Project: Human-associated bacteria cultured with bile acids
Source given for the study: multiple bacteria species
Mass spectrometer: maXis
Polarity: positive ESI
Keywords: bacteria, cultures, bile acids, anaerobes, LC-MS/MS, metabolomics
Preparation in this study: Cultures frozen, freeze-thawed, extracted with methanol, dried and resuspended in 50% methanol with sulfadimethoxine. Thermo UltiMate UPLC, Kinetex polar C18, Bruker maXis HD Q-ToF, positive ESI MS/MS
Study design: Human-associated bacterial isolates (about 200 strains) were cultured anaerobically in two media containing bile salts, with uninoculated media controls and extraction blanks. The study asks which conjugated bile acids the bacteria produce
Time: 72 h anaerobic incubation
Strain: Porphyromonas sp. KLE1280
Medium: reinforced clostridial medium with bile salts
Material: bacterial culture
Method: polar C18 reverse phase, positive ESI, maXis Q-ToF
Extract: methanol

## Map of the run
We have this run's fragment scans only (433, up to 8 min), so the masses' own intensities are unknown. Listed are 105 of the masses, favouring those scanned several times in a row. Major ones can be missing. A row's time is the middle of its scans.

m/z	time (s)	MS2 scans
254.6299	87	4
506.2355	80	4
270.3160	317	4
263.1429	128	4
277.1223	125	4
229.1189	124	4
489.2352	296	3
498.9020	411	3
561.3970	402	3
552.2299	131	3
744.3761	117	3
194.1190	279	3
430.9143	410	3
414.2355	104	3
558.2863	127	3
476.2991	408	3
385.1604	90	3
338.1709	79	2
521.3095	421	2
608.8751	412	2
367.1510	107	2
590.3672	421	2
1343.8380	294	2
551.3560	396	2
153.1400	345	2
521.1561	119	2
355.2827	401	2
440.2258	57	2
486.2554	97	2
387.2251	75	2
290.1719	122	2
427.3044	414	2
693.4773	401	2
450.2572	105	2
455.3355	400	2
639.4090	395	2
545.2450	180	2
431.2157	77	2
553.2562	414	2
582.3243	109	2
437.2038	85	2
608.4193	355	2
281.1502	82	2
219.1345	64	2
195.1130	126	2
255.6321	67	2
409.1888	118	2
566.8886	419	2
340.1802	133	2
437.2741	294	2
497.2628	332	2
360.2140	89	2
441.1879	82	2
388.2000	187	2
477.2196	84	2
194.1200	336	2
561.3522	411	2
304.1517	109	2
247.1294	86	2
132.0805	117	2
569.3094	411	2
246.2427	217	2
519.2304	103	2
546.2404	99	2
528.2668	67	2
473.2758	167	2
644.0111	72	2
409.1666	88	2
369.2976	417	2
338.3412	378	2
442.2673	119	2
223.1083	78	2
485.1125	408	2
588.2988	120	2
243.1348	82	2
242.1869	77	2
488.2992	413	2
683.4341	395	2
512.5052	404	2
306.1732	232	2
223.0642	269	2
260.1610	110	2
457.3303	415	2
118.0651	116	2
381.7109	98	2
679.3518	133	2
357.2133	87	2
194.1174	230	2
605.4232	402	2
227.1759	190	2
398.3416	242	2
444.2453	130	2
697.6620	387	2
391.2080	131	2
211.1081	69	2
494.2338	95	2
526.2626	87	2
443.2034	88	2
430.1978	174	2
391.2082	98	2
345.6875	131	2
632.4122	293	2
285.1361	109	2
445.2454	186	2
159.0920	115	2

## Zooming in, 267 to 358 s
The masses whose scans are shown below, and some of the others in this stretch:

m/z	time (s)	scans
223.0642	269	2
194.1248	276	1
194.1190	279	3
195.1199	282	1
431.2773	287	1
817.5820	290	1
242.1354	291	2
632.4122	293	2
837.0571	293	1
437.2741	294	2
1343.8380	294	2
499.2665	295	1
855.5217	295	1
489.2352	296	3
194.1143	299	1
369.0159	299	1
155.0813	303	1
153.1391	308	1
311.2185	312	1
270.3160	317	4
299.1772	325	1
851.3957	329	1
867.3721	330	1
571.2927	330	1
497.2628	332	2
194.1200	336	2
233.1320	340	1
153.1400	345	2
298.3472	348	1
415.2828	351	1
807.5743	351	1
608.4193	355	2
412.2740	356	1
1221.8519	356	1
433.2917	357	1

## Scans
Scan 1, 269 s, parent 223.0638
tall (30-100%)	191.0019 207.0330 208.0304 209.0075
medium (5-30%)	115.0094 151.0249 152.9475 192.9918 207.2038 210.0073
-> Ion formula probably C9H19S3+. This scan alone may not settle the call. Some main peaks are unassigned, so the spectrum may be mixed.

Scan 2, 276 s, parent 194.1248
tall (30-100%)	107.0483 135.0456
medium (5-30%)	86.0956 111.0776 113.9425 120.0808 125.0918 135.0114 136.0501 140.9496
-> Fragments with one fitting formula: 86.0956 C5H12N+.

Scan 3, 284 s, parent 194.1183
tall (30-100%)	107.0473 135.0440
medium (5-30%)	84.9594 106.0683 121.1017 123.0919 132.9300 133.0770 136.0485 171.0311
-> Composition C11H16NO2+; not identified further. This scan alone may not settle the call.
Peaks: 121.1017 = C9H13+ loss of C2H3NO2; 135.0440 = C8H7O2+ loss of C3H9N

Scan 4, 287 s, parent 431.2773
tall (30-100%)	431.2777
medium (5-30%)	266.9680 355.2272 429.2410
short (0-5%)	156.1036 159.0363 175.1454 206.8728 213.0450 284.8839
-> Ion formula probably C24H40NaO5+. This scan alone may not settle the call.

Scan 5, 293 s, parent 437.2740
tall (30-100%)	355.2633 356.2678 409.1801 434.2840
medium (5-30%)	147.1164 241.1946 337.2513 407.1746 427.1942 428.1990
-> Ion formula probably C25H41O4S+. This scan alone may not settle the call. Some main peaks are unassigned, so the spectrum may be mixed.

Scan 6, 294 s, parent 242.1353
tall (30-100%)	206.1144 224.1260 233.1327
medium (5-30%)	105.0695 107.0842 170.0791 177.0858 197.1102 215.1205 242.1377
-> Neutral losses: 2 H2O to 206.1144.

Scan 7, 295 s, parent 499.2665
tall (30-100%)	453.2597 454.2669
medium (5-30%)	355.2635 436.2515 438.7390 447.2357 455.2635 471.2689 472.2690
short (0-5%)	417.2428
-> Ion formula probably C27H40NaO7+. This scan alone may not settle the call.
Peaks: 355.2635 = C24H35O2+; 453.2597 = C26H38NaO5+ loss of CH2O2; 454.2669 = C26H39NaO5+•; 471.2689 = C26H40NaO6+ loss of CO

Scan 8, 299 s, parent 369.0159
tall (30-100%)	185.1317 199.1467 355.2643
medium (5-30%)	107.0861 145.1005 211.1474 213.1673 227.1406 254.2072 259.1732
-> Fragments with one fitting formula: 145.1005 C11H13+, 107.0861 C8H11+.

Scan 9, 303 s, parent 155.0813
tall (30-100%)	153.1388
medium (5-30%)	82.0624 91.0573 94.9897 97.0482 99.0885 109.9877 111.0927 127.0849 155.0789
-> Ion C7H11N2O2+, likely [M+H]+ of C7H10N2O2; structure open. Some main peaks are unassigned, so the spectrum may be mixed.

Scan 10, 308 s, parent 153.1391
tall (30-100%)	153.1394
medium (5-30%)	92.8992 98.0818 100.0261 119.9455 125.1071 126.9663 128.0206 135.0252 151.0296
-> Composition C9H17N2+; not identified further. This scan alone may not settle the call.

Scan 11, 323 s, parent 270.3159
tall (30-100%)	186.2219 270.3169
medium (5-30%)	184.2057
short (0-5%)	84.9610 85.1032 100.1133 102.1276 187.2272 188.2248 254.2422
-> Composition C18H40N+; not identified further. This scan alone may not settle the call.
Peaks: 102.1276 = C6H16N+; 184.2057 = C12H26N+ loss of C6H14; 186.2219 = C12H28N+ loss of C6H12; 270.3169 = precursor

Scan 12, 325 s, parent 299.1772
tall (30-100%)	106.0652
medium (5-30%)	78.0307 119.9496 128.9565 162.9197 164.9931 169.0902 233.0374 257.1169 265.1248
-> Ion formula probably C18H23N2O2+. This scan alone may not settle the call.
Peaks: 106.0652 = C7H8N+

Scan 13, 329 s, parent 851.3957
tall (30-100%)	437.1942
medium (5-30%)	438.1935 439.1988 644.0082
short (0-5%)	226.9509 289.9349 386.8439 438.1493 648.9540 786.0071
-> Ion formula probably C48H60NaO12+. This scan alone may not settle the call.
Peaks: 438.1935 = C31H27NaO+•

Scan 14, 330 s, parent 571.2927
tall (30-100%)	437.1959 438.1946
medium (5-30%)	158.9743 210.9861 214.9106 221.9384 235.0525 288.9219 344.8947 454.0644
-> Ion formula probably C32H43O9+. This scan alone may not settle the call. Some main peaks are unassigned, so the spectrum may be mixed.

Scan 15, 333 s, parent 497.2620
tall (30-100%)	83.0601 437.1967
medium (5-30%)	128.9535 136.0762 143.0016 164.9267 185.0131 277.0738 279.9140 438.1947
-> Fragments with one fitting formula: 136.0762 C8H10NO+, 83.0601 C4H7N2+.

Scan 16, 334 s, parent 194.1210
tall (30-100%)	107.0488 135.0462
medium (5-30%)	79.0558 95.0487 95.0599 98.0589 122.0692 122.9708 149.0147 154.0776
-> No annotation.

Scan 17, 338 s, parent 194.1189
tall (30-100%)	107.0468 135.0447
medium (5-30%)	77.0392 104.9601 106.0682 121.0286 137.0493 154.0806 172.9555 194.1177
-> Composition C11H16NO2+; not identified further. This scan alone may not settle the call.
Peaks: 77.0392 = C6H5+; 121.0286 = C7H5O2+ loss of C4H11N; 135.0447 = C8H7O2+ loss of C3H9N; 194.1177 = precursor

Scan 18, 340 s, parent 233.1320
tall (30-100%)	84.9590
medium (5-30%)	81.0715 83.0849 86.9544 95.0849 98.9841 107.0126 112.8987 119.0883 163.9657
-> Fragments with one fitting formula: 95.0849 C7H11+, 83.0849 C6H11+.

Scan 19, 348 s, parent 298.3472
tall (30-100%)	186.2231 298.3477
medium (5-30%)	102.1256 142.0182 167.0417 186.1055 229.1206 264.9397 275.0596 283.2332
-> Ion formula probably C20H44N+.

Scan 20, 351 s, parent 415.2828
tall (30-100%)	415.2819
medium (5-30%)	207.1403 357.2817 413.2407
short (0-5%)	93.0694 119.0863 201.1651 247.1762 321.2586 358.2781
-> Ion formula probably C24H40NaO4+.

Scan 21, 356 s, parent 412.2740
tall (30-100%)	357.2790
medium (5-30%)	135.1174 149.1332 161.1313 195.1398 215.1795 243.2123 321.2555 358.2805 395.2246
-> Fragments with one fitting formula: 149.1332 C11H17+, 135.1174 C10H15+.

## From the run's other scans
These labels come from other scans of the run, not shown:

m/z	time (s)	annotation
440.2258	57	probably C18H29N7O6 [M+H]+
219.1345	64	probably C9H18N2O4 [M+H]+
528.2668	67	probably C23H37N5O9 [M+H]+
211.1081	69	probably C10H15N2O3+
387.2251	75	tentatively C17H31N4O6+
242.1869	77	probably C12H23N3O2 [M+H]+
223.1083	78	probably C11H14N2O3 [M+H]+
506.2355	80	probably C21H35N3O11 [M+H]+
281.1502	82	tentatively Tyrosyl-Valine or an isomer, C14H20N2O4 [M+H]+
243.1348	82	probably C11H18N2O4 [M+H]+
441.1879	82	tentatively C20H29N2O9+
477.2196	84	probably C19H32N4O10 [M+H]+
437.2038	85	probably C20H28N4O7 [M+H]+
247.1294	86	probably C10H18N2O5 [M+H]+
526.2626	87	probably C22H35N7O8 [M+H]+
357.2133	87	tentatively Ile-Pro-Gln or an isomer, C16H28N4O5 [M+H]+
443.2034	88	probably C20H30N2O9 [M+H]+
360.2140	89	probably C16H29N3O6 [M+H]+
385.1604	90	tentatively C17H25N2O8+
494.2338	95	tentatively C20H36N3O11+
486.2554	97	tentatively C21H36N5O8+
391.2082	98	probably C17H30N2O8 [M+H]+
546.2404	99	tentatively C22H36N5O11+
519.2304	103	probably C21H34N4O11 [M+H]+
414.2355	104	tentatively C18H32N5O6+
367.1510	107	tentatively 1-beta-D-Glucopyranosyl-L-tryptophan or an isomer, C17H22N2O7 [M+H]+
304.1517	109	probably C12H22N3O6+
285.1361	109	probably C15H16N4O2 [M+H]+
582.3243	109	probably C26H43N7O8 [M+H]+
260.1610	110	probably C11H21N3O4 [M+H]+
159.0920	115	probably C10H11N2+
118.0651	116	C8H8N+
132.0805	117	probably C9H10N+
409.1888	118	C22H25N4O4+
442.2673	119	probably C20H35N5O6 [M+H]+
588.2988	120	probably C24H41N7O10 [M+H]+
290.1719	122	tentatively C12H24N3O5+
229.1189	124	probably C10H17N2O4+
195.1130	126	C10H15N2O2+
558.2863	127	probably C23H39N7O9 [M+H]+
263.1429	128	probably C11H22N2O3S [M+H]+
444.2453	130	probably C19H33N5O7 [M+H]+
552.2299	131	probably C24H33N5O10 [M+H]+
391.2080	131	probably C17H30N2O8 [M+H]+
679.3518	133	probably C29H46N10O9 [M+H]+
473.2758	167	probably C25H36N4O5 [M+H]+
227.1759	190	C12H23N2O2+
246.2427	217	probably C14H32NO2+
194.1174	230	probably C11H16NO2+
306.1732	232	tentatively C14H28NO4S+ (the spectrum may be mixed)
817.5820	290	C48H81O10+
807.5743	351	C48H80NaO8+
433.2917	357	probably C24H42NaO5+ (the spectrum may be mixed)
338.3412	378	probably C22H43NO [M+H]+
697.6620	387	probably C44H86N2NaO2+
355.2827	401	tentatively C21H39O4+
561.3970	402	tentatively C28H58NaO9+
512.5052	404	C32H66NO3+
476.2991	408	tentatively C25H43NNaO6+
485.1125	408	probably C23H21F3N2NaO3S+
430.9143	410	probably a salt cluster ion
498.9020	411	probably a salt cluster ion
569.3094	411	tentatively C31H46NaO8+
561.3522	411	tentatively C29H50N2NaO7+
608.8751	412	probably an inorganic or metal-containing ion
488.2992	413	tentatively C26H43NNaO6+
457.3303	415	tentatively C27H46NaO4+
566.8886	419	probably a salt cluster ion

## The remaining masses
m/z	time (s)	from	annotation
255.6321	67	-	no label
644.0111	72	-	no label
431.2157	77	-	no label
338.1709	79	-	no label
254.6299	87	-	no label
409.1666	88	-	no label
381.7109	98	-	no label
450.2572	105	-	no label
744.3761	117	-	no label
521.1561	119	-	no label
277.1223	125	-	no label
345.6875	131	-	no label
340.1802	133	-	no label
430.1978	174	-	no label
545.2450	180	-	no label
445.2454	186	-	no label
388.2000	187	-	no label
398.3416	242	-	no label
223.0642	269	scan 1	tentatively C9H19S3+ (the spectrum may be mixed)
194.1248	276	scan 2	no label
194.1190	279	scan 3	probably C11H16NO2+
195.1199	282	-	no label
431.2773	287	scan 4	tentatively C24H40NaO5+
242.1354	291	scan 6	no label
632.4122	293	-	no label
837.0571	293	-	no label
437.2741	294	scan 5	tentatively C25H41O4S+ (the spectrum may be mixed)
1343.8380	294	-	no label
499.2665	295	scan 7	tentatively C27H40NaO7+
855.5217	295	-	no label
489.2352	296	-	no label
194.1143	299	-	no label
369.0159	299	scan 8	no label
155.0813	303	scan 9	probably C7H10N2O2 [M+H]+ (the spectrum may be mixed)
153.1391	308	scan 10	probably C9H17N2+
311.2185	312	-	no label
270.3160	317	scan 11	probably C18H40N+
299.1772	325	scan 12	tentatively C18H23N2O2+
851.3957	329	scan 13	tentatively C48H60NaO12+
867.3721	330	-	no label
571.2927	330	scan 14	tentatively C32H43O9+ (the spectrum may be mixed)
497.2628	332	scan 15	no label
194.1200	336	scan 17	probably C11H16NO2+
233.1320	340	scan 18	no label
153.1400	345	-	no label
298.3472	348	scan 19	tentatively C20H44N+
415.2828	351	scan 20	tentatively C24H40NaO4+
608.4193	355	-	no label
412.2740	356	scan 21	no label
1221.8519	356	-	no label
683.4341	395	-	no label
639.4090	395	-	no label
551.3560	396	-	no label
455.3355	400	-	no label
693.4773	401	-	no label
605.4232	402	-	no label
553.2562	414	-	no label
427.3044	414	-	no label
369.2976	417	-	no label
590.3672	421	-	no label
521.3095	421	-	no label